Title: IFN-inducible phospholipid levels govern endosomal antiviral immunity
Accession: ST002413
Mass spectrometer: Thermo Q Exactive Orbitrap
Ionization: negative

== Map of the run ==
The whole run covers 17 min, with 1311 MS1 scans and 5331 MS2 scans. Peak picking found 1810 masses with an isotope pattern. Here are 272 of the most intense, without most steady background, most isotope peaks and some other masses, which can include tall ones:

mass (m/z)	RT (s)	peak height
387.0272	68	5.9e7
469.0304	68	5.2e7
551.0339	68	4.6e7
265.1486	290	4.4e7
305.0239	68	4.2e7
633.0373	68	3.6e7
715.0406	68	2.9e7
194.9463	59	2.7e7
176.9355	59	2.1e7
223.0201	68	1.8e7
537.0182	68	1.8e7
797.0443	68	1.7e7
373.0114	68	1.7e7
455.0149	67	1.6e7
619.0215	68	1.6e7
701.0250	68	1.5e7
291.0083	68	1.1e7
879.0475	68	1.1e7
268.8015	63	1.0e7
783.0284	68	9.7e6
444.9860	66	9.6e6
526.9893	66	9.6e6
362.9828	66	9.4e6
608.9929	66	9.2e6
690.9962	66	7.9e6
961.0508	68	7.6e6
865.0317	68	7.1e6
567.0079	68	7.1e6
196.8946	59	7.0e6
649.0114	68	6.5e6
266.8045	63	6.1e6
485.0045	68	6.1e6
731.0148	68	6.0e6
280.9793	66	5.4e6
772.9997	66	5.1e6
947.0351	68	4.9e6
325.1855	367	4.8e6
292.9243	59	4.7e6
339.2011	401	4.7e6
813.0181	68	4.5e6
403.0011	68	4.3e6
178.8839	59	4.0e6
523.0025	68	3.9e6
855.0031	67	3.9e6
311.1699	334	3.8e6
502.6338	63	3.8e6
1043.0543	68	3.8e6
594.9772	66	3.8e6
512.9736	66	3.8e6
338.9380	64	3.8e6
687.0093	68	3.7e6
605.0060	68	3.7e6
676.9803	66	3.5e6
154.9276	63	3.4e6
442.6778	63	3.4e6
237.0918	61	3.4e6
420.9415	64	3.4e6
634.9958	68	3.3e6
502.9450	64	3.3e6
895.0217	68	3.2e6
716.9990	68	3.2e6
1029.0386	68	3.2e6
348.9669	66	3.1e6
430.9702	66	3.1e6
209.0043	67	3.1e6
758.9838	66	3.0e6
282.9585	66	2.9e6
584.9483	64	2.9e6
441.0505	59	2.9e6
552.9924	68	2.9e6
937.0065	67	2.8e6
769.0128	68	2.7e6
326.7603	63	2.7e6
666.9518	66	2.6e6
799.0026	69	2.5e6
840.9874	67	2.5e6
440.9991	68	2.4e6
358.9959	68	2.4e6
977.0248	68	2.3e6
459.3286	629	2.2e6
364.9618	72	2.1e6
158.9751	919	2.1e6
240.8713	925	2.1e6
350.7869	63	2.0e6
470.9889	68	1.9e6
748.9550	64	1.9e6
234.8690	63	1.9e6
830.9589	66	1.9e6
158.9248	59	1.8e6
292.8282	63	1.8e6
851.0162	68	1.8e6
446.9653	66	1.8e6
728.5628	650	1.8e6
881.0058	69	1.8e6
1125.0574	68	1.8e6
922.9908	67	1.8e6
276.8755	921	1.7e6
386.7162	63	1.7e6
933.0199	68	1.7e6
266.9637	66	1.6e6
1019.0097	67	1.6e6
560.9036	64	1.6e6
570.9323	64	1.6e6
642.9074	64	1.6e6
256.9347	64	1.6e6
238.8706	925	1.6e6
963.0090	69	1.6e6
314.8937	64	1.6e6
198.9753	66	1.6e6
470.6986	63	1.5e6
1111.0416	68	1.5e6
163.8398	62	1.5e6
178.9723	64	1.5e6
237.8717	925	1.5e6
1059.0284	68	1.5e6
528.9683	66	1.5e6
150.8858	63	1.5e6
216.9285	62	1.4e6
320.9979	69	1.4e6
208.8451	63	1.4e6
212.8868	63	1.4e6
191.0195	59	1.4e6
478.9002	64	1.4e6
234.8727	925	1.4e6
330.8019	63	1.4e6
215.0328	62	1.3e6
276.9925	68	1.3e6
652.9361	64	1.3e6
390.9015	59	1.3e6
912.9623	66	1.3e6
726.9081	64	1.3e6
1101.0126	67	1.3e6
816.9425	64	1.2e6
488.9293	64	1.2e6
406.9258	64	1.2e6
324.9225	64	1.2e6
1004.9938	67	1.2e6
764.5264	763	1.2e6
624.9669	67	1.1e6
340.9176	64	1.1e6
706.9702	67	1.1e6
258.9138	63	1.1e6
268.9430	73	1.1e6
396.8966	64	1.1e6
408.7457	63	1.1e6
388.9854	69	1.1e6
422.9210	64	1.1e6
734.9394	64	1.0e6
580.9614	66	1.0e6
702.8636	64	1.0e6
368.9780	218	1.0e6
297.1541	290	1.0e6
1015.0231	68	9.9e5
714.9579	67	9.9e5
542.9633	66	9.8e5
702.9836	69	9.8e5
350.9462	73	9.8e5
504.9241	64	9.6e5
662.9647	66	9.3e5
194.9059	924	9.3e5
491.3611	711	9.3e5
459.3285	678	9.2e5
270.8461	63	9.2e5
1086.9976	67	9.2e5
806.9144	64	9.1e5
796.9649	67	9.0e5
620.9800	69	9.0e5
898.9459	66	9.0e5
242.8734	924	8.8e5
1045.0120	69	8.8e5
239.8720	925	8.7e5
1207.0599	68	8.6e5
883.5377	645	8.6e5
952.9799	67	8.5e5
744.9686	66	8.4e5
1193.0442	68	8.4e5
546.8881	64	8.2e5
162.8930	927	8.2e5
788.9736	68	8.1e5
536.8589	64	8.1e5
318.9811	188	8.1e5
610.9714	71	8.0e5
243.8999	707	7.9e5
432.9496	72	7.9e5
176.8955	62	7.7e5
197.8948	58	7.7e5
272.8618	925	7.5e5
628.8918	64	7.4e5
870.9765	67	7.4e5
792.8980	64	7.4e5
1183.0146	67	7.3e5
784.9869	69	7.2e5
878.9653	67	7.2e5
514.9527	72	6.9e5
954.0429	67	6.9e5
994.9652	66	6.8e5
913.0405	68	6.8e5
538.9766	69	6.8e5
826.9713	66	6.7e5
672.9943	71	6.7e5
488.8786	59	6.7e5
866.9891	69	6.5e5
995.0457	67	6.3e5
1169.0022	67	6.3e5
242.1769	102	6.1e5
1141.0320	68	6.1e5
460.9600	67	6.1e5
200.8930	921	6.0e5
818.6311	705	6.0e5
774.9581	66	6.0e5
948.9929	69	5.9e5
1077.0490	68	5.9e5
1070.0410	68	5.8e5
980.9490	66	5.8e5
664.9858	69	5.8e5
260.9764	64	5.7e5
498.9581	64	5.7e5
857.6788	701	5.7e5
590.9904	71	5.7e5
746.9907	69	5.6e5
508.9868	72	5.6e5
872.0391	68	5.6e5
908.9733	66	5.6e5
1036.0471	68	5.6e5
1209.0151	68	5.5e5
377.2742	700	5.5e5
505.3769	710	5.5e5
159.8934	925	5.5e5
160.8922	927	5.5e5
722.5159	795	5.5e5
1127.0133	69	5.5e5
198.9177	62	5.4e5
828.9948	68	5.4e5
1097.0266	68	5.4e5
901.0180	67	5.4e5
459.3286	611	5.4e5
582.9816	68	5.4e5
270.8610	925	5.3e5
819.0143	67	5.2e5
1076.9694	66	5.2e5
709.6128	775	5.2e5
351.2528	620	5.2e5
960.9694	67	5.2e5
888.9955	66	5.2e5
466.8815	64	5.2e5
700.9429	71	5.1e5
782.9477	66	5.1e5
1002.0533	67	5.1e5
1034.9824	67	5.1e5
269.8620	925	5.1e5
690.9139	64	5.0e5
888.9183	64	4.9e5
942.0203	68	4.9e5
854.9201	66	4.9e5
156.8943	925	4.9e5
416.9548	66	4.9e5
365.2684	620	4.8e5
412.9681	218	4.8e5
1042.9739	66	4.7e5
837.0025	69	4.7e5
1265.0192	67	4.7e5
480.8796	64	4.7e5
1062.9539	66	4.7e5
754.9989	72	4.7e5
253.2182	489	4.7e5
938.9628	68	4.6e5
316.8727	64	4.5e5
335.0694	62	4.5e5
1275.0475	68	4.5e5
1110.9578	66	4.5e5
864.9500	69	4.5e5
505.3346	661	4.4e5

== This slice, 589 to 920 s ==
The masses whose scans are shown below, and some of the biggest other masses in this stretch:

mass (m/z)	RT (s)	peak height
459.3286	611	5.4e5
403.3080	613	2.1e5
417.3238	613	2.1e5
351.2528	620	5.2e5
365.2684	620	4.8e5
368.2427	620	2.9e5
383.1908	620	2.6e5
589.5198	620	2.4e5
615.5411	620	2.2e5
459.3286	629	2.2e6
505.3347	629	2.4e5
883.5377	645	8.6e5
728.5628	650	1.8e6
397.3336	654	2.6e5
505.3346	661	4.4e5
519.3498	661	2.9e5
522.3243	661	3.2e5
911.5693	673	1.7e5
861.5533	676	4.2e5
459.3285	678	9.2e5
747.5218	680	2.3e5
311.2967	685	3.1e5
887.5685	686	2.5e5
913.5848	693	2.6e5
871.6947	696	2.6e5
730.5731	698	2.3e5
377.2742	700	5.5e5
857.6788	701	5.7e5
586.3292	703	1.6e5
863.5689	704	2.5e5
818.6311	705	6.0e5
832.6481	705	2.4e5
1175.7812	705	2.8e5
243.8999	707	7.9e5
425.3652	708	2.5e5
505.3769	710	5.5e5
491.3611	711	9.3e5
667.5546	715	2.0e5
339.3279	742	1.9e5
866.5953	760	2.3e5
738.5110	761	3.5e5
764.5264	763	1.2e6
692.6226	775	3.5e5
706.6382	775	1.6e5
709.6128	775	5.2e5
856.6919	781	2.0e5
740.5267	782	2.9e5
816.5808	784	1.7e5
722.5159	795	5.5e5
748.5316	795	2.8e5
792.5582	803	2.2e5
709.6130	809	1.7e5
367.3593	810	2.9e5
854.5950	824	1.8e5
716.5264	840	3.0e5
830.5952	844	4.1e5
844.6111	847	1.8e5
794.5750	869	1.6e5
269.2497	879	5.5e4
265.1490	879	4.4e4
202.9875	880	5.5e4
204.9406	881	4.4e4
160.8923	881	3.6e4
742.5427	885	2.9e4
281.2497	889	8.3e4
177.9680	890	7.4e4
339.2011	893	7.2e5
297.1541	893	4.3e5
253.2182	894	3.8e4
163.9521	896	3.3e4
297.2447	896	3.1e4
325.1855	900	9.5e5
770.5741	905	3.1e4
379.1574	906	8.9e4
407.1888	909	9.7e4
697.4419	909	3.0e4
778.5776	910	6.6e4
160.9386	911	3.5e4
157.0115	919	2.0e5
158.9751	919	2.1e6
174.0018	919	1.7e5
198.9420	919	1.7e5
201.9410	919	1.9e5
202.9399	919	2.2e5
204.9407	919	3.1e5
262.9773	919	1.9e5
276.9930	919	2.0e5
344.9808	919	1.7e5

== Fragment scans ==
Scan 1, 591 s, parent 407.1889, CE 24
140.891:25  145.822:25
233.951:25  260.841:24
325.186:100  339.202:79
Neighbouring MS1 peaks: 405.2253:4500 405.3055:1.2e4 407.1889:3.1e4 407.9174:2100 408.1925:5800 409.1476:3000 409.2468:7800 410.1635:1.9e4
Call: Best ion formula, uncertain: C20H32NaO5S-. Another ion of the same compound would help confirm this.

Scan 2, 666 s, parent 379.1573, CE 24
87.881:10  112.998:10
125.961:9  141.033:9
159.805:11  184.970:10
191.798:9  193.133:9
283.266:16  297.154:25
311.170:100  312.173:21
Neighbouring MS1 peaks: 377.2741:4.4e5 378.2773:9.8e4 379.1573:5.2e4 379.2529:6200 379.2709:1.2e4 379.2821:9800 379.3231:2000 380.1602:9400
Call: Best ion formula, uncertain: C18H28NaO5S-. Another ion of the same compound would help confirm this. Confidence 0.65.
Fragment ions: m/z 141.033 C8H6NaO-; m/z 297.154 C16H25O3S-; m/z 311.170 C17H27O3S-

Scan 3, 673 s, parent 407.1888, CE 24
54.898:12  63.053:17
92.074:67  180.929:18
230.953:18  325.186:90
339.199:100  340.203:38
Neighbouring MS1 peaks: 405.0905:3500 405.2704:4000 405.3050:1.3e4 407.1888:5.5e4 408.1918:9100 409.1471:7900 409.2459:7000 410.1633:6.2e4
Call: Best ion formula, uncertain: C20H32NaO5S-. Another ion of the same compound would help confirm this. Confidence 0.68.
Fragment ions: m/z 325.186 C18H29O3S-

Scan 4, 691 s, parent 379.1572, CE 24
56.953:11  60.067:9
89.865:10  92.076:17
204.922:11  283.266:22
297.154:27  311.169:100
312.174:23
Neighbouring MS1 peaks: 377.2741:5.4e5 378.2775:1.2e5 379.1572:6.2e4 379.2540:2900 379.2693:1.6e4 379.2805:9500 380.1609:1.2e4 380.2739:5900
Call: Ion C18H28NaO5S-, likely [M-H+HCOONa]- of C17H28O3S; structure open. Another ion of the same compound would help confirm this. Confidence 0.70.
Fragment ions: m/z 297.154 C16H25O3S-; m/z 311.169 C17H27O3S-

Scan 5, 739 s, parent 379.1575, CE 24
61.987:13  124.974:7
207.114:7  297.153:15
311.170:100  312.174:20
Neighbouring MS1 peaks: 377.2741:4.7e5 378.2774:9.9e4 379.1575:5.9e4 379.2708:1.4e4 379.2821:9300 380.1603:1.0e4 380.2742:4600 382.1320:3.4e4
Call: Best ion formula, uncertain: C18H28NaO5S-. Another ion of the same compound would help confirm this. Confidence 0.85.
Fragment ions: m/z 297.153 C16H25O3S-; m/z 311.170 C17H27O3S-

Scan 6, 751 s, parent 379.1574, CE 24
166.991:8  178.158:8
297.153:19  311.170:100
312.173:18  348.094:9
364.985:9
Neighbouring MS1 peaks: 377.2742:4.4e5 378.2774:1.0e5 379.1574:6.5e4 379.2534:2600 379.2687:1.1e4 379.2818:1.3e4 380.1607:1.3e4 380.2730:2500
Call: Best ion formula, uncertain: C18H28NaO5S-. Another ion of the same compound would help confirm this. Confidence 0.74.
Fragment ions: m/z 297.153 C16H25O3S-; m/z 311.170 C17H27O3S-

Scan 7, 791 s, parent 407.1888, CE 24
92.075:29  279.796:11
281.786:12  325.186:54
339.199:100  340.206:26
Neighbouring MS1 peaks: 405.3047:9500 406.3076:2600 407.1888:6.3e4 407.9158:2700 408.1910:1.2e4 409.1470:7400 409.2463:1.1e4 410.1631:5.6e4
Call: Best ion formula, uncertain: C20H32NaO5S-. Another ion of the same compound would help confirm this.

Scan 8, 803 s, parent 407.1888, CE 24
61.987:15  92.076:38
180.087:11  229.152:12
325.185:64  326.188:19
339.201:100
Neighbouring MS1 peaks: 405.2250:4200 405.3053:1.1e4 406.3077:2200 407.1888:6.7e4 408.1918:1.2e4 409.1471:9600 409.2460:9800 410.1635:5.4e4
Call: Best ion formula, uncertain: C20H32NaO5S-. Another ion of the same compound would help confirm this. Confidence 0.62.
Fragment ions: m/z 325.185 C18H29O3S-; m/z 339.201 C19H31O3S-

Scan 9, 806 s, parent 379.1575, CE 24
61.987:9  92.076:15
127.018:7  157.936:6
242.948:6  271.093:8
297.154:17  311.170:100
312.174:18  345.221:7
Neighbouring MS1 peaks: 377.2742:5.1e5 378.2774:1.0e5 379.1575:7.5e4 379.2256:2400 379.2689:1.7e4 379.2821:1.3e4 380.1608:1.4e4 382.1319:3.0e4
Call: Ion C18H28NaO5S-, likely [M-H+HCOONa]- of C17H28O3S; structure open. Confidence 0.82. Class: Benzene and substituted derivatives. Another ion of the same compound would help confirm this.
Fragment ions: m/z 127.018 C7H4NaO-; m/z 297.154 C16H25O3S-; m/z 311.170 C17H27O3S-

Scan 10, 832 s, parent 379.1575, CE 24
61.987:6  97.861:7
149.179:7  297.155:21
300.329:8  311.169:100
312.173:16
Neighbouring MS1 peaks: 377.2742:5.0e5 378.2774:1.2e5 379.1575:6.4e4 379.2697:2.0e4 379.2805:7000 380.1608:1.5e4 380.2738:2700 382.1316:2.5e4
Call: Best ion formula, uncertain: C18H28NaO5S-. Another ion of the same compound would help confirm this. Confidence 0.73.
Fragment ions: m/z 311.169 C17H27O3S-

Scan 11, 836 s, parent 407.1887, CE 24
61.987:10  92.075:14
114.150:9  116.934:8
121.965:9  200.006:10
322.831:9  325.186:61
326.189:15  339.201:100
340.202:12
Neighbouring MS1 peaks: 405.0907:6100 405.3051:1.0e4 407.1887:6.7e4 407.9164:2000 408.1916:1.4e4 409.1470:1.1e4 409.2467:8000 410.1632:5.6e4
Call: Best ion formula, uncertain: C20H32NaO5S-. Another ion of the same compound would help confirm this. Confidence 0.53.
Fragment ions: m/z 325.186 C18H29O3S-; m/z 339.201 C19H31O3S-

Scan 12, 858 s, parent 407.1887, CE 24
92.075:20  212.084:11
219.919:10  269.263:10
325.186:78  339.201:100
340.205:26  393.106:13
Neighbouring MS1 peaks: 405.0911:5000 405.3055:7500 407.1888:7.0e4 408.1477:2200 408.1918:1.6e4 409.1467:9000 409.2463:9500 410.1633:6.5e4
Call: Best ion formula, uncertain: C20H32NaO5S-. Another ion of the same compound would help confirm this. Confidence 0.60.
Fragment ions: m/z 212.084 C14H12O2-•; m/z 325.186 C18H29O3S-; m/z 339.201 C19H31O3S-

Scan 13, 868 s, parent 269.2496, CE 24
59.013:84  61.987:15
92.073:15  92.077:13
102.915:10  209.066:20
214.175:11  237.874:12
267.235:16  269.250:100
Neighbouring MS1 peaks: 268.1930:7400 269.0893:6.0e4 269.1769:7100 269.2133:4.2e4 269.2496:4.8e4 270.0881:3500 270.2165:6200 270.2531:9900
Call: The ion is C17H33O2-. The spectrum may be mixed.

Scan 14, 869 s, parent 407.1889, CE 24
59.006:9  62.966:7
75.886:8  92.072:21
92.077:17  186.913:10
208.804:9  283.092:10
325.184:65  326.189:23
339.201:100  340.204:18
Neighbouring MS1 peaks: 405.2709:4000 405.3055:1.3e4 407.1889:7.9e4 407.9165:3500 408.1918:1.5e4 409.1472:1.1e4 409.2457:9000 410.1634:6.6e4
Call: Best ion formula, uncertain: C20H32NaO5S-. Another ion of the same compound would help confirm this. Confidence 0.66.
Fragment ions: m/z 325.184 C18H29O3S-; m/z 339.201 C19H31O3S-

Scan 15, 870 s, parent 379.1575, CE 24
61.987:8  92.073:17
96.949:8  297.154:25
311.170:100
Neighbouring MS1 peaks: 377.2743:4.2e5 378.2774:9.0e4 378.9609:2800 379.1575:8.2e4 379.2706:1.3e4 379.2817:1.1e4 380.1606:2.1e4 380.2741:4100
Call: Best ion formula, uncertain: C18H28NaO5S-. Another ion of the same compound would help confirm this. Confidence 0.72.
Fragment ions: m/z 297.154 C16H25O3S-; m/z 311.170 C17H27O3S-

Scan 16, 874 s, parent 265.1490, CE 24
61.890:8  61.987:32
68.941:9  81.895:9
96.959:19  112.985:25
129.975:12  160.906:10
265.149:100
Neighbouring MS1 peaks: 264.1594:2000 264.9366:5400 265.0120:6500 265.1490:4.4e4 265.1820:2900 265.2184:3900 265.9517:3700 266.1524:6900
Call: Best ion formula, uncertain: C12H25O4S-. This spectrum alone may not be enough to confirm it.

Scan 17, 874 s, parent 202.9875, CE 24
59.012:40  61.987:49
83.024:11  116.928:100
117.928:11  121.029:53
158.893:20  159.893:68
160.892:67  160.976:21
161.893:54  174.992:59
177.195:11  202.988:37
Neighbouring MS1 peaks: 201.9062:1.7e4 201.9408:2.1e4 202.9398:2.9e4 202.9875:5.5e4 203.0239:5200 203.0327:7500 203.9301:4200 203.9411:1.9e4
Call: Likely inorganic or metal-containing ion. This scan alone may not settle the call. Confidence 0.78.

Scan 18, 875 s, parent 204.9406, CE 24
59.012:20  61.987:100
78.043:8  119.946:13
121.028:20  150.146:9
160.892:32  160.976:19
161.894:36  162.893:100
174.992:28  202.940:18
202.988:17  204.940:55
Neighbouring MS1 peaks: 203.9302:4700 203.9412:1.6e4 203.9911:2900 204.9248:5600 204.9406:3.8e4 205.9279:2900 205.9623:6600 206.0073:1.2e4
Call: Likely inorganic or metal-containing ion. Confidence 0.80.

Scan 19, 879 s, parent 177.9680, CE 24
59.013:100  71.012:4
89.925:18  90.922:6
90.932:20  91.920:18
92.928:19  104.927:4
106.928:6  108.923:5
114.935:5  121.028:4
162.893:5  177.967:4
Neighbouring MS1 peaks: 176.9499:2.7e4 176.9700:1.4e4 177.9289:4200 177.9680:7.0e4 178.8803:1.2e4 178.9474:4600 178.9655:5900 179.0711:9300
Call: Likely inorganic or metal-containing ion. Confidence 0.80.

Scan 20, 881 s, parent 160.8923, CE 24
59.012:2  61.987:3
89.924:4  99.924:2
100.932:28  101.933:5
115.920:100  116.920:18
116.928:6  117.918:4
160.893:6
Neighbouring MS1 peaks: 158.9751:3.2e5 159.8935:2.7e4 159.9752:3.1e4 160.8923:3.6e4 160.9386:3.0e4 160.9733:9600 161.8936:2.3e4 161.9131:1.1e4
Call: Likely inorganic or metal-containing ion. Confidence 0.80. The spectrum may be mixed.

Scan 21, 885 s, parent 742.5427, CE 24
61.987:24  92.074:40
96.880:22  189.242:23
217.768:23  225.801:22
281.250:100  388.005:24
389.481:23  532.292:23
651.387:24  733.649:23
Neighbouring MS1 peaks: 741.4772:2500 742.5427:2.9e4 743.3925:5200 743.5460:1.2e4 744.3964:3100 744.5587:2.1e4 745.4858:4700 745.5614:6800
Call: Best ion formula, uncertain: C41H77NO8P-. Some main peaks are unassigned, so the spectrum may be mixed.

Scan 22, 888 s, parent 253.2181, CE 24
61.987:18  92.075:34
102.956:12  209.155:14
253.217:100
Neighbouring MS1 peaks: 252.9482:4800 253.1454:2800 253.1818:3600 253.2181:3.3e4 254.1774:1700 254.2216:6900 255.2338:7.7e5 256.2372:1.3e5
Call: Best ion formula, uncertain: C16H29O2-.

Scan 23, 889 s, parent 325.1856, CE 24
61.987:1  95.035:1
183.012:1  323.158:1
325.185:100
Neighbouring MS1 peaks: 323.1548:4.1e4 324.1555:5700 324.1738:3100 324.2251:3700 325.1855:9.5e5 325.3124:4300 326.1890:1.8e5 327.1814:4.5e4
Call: The ion is C18H29O3S-. This scan alone may not settle the call.

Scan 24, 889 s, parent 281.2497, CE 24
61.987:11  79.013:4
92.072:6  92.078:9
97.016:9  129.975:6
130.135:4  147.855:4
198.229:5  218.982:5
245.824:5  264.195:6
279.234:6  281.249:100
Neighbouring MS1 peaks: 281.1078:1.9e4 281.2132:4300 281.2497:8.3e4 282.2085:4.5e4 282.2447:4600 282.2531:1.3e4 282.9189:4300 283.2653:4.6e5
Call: Best ion formula, uncertain: C18H33O2-. Possibly formed in the source.

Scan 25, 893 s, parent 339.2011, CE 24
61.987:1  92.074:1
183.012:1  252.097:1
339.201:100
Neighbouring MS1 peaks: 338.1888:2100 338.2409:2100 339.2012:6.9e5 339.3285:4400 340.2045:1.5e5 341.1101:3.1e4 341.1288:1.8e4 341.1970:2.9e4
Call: Best ion formula, uncertain: C19H31O3S-. This scan alone may not settle the call.

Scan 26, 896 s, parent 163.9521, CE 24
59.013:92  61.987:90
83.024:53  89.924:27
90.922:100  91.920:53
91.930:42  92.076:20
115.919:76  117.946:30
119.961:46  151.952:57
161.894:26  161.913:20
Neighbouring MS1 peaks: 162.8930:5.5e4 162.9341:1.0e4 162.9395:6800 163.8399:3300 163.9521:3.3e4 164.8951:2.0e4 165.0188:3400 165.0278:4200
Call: Likely inorganic or metal-containing ion. Confidence 0.80.

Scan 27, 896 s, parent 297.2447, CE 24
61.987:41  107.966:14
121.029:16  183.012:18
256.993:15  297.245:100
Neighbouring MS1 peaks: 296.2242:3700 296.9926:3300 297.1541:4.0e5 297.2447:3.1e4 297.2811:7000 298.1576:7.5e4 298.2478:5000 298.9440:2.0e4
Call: Best ion formula, uncertain: C18H33O3-. The spectrum may be mixed.

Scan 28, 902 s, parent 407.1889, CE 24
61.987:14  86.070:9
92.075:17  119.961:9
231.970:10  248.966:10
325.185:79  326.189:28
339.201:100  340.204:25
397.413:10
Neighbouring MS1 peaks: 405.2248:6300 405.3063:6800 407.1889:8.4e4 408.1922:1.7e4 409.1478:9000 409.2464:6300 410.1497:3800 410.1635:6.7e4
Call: Best ion formula, uncertain: C20H32NaO5S-. Another ion of the same compound would help confirm this. Confidence 0.63.
Fragment ions: m/z 325.185 C18H29O3S-; m/z 339.201 C19H31O3S-

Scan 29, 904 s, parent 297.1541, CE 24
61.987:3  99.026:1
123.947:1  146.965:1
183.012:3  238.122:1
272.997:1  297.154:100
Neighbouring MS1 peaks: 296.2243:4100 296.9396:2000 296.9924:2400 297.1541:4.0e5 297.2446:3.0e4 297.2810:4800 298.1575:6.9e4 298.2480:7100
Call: The ion is C16H25O3S-. This scan alone may not settle the call.

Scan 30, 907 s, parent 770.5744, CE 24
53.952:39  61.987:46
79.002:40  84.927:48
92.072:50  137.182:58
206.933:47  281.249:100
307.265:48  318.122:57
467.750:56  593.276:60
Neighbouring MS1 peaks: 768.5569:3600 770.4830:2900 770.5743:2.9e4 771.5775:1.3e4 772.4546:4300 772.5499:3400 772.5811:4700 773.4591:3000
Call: Best ion formula, uncertain: C43H81NO8P-. Some main peaks are unassigned, so the spectrum may be mixed.

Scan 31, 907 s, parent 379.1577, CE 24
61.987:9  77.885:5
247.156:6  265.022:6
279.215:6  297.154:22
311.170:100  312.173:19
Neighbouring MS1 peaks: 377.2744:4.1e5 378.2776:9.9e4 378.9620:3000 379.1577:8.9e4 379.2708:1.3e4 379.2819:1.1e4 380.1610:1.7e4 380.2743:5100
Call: Best ion formula, uncertain: C18H28NaO5S-. Another ion of the same compound would help confirm this. Confidence 0.74.
Fragment ions: m/z 247.156 C12H23O5-; m/z 297.154 C16H25O3S-; m/z 311.170 C17H27O3S-

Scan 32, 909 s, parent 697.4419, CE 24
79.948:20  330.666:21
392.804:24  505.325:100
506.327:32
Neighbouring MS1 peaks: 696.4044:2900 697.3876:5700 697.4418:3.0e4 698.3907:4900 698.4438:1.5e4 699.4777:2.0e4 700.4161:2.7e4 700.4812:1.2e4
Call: Candidate ion formulas, none certain: C35H61N4O10- 0.09. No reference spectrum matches.

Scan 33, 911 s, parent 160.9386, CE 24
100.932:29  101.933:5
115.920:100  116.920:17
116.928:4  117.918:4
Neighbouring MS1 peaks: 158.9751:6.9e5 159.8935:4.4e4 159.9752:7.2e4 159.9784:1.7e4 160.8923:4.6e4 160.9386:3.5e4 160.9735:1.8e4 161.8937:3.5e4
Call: Likely inorganic or metal-containing ion. Confidence 0.80. The spectrum may be mixed.

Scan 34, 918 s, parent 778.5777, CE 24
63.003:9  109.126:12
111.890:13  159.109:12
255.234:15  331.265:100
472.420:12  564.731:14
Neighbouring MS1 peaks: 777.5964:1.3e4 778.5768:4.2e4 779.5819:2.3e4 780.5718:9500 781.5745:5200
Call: Ion C45H81NO7P-, likely [M-H]- of C45H82NO7P; structure open. Confidence 0.80. Class: Glycerophospholipids. This scan alone may not settle the call.
Fragment ions: m/z 255.234 C16H31O2-; m/z 331.265 C22H35O2-

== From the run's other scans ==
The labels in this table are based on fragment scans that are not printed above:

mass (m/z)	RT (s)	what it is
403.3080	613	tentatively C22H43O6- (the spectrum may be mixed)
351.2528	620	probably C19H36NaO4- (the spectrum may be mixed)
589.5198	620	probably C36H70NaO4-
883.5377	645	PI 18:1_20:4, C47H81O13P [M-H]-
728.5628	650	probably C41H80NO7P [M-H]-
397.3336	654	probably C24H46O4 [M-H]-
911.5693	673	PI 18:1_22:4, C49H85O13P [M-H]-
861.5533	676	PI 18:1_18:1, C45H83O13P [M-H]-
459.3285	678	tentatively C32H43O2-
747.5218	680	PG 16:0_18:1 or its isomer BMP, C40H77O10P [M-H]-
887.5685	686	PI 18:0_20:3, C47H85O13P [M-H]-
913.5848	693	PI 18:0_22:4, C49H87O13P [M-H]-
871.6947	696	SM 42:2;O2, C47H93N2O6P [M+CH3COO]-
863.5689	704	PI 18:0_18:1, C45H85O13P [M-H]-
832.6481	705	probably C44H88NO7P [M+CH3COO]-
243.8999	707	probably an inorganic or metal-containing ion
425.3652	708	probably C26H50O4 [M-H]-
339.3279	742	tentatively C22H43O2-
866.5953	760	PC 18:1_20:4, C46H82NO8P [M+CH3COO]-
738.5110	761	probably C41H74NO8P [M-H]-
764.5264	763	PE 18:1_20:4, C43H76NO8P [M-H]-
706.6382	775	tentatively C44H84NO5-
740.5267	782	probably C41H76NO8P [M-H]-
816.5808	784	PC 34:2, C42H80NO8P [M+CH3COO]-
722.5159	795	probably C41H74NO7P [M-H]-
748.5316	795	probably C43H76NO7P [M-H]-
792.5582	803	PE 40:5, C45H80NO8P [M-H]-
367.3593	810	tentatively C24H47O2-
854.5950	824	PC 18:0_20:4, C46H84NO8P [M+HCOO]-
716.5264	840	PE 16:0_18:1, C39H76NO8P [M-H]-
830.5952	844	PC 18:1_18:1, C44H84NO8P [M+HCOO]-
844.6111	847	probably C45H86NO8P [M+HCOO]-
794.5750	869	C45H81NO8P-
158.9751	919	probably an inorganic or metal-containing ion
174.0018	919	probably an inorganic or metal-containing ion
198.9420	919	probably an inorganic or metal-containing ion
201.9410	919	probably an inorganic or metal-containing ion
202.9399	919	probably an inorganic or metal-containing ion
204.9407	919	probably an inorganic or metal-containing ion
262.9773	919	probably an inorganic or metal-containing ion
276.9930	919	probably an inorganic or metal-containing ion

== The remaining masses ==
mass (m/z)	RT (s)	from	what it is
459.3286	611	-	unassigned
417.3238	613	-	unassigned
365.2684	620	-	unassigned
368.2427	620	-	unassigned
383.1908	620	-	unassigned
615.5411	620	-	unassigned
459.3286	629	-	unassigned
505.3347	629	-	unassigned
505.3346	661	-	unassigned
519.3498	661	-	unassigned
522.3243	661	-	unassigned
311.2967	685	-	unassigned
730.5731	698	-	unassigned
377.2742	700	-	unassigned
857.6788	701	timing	probably [M+HCOO]- of the molecule that gives 871.6947 (SM 42:2;O2)
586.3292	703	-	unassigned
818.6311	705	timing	probably [M+HCOO]- of the molecule that gives 832.6481 (C44H88NO7P)
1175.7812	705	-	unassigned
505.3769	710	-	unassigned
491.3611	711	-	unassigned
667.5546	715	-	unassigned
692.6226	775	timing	probably [M+HCOO]- of the molecule that gives 706.6382 (tentatively C42H81NO3)
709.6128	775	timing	probably [M+NO3]- of the molecule that gives 706.6382 (tentatively C42H81NO3)
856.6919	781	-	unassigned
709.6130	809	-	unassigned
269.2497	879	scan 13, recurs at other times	probably C17H33O2- (the spectrum may be mixed) (perhaps background, or a peak's tail)
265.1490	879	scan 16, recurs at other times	tentatively C12H25O4S- (perhaps background, or a peak's tail)
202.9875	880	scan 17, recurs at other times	probably an inorganic or metal-containing ion (perhaps background, or a peak's tail)
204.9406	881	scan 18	probably an inorganic or metal-containing ion
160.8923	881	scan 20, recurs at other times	probably an inorganic or metal-containing ion (perhaps background, or a peak's tail)
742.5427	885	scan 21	tentatively C41H77NO8P- (the spectrum may be mixed)
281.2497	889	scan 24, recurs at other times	tentatively C18H33O2- (perhaps background, or a peak's tail)
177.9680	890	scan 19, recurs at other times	probably an inorganic or metal-containing ion (perhaps background, or a peak's tail)
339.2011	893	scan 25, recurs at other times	tentatively C19H31O3S- (perhaps background, or a peak's tail)
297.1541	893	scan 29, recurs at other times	probably C16H25O3S- (perhaps background, or a peak's tail)
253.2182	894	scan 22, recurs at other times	tentatively C16H29O2- (perhaps background, or a peak's tail)
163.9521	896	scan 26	probably an inorganic or metal-containing ion
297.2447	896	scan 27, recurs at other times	tentatively C18H33O3- (the spectrum may be mixed) (perhaps background, or a peak's tail)
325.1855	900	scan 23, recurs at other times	probably C18H29O3S- (perhaps background, or a peak's tail)
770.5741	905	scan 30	tentatively C43H81NO8P- (the spectrum may be mixed)
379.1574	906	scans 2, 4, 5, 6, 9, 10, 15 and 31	probably C17H28O3S [M-H+HCOONa]-
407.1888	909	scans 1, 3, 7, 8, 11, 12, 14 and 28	tentatively C20H32NaO5S-
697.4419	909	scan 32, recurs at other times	unassigned (perhaps background, or a peak's tail)
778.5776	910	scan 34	probably C45H82NO7P [M-H]-
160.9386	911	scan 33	probably an inorganic or metal-containing ion
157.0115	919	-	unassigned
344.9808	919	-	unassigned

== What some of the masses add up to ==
- At 696 s, 2 masses probably come from one molecule, SM 42:2;O2 (C47H93N2O6P): 871.6947 [M+CH3COO]- and 857.6788 [M+HCOO]-.
- At 705 s, 2 masses probably come from one molecule, C44H88NO7P: 832.6481 [M+CH3COO]- and 818.6311 [M+HCOO]-.
- At 775 s, 3 masses probably come from one molecule, C42H81NO3: 706.6382 [M+CH3COO]-, 692.6226 [M+HCOO]- and 709.6128 [M+NO3]-.